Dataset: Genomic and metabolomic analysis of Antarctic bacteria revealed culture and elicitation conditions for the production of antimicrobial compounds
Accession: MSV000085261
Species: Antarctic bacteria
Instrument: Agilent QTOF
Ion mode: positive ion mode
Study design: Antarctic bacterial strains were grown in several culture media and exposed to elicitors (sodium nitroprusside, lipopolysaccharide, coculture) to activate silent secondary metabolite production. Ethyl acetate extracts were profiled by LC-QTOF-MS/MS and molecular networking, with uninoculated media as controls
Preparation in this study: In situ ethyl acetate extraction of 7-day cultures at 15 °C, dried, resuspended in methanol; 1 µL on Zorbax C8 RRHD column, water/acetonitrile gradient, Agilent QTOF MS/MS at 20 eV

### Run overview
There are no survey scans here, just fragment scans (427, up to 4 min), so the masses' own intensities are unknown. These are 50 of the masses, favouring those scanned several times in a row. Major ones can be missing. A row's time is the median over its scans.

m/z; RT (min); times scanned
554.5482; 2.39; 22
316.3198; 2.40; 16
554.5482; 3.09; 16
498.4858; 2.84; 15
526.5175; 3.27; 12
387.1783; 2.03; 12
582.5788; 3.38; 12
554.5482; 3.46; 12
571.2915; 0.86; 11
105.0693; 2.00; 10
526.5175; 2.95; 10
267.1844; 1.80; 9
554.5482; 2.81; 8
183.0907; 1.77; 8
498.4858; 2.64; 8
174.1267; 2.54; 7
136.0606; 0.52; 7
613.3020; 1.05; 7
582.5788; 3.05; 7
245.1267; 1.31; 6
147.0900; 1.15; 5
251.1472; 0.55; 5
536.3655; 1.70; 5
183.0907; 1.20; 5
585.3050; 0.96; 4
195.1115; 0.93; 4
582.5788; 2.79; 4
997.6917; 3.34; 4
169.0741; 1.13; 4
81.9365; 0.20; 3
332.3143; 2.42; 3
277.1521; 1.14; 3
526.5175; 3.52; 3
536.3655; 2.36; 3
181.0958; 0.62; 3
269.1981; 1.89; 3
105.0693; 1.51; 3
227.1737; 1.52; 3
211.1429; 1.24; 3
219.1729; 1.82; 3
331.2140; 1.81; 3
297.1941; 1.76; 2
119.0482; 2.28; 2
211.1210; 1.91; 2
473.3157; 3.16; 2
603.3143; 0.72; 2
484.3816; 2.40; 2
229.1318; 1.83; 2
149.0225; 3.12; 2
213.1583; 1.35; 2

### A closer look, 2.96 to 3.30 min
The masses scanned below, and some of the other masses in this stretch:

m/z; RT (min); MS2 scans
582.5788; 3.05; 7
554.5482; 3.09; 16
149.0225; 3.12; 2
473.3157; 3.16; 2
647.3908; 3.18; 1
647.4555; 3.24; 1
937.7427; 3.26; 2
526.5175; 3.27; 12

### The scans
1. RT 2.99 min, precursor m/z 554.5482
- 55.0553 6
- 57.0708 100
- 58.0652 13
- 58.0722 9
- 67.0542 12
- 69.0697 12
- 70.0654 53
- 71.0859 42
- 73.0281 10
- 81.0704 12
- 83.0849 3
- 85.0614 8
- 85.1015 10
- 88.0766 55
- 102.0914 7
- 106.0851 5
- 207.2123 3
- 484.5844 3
Tentative composition C35H72NO3+.
Peak assignments: 55.0553 = C4H7+; 57.0708 = C4H9+; 67.0542 = C5H7+; 69.0697 = C5H9+; 71.0859 = C5H11+; 73.0281 = C3H5O2+; 81.0704 = C6H9+; 85.1015 = C6H13+

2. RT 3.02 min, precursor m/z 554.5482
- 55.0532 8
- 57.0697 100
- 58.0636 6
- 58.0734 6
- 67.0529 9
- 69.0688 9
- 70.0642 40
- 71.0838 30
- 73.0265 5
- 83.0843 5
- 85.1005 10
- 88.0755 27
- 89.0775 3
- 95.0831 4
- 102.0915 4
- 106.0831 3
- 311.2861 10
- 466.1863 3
Tentative composition C35H72NO3+.
Peak assignments: 55.0532 = C4H7+; 57.0697 = C4H9+; 67.0529 = C5H7+; 69.0688 = C5H9+; 71.0838 = C5H11+; 73.0265 = C3H5O2+; 83.0843 = C6H11+; 85.1005 = C6H13+

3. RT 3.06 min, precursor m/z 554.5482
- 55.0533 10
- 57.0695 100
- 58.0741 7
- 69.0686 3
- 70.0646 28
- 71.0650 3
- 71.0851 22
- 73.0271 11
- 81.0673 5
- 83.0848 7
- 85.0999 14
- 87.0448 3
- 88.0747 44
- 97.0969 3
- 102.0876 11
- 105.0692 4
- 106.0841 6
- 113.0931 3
Tentative composition C35H72NO3+.
Peak assignments: 55.0533 = C4H7+; 57.0695 = C4H9+; 71.0851 = C5H11+; 73.0271 = C3H5O2+; 83.0848 = C6H11+; 85.0999 = C6H13+

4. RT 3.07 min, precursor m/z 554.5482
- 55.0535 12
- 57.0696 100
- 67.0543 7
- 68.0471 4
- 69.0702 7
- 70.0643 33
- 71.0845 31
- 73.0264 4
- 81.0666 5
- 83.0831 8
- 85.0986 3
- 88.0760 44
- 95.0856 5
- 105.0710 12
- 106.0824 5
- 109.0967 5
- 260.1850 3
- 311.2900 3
Tentative composition C35H72NO3+.
Peak assignments: 55.0535 = C4H7+; 57.0696 = C4H9+; 67.0543 = C5H7+; 69.0702 = C5H9+; 71.0845 = C5H11+; 95.0856 = C7H11+; 105.0710 = C8H9+

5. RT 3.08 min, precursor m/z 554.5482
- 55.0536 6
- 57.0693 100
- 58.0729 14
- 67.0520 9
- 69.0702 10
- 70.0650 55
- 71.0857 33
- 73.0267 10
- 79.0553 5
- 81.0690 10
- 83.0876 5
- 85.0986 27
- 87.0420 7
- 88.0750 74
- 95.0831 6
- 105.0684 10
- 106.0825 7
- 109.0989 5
Tentative composition C35H72NO3+.
Peak assignments: 55.0536 = C4H7+; 57.0693 = C4H9+; 69.0702 = C5H9+; 71.0857 = C5H11+; 73.0267 = C3H5O2+; 79.0553 = C6H7+; 81.0690 = C6H9+; 105.0684 = C8H9+

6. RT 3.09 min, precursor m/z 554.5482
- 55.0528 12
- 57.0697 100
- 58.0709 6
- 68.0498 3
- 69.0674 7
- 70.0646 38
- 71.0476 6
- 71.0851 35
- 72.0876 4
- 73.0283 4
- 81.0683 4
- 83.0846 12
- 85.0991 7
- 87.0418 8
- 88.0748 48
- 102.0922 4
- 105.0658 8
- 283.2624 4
Tentative composition C35H72NO3+.
Peak assignments: 55.0528 = C4H7+; 57.0697 = C4H9+; 71.0476 = C4H7O+; 71.0851 = C5H11+; 73.0283 = C3H5O2+; 83.0846 = C6H11+

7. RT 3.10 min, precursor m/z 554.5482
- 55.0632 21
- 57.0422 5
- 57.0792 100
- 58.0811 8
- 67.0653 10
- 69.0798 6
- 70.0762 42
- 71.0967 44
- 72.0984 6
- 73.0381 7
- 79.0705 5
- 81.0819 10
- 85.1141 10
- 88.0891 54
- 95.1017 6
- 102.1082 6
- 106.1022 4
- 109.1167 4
Tentative composition C35H72NO3+. This scan alone may not settle the call. Much of the strong signal is not assigned to this ion.

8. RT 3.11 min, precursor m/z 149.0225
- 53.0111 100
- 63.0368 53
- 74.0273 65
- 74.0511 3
Tentative composition C8H5O3+. This scan alone may not settle the call. Much of the strong signal is not assigned to this ion.

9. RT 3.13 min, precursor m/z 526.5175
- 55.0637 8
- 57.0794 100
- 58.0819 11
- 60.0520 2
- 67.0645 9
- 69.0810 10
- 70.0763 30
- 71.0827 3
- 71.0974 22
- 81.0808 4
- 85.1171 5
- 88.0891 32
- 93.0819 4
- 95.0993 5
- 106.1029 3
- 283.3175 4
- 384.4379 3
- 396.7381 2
The ion is C33H68NO3+. This scan alone may not settle the call. Much of the strong signal is not assigned to this ion.

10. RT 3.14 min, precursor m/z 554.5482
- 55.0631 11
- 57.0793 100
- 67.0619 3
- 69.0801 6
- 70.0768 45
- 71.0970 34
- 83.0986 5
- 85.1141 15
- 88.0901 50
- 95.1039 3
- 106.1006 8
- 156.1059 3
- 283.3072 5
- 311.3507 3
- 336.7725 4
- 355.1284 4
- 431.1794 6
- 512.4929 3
Tentative composition C35H72NO3+. This scan alone may not settle the call. Much of the strong signal is not assigned to this ion.

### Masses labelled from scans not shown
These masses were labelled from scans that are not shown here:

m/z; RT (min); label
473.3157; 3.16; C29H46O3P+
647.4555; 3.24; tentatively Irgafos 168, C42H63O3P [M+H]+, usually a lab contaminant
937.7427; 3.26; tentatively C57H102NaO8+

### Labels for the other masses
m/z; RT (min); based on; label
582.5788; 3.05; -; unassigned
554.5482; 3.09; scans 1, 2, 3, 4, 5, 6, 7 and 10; tentatively C35H72NO3+
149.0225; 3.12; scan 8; tentatively C8H5O3+ (the spectrum may be mixed)
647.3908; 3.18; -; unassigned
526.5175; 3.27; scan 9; probably C33H68NO3+ (the spectrum may be mixed)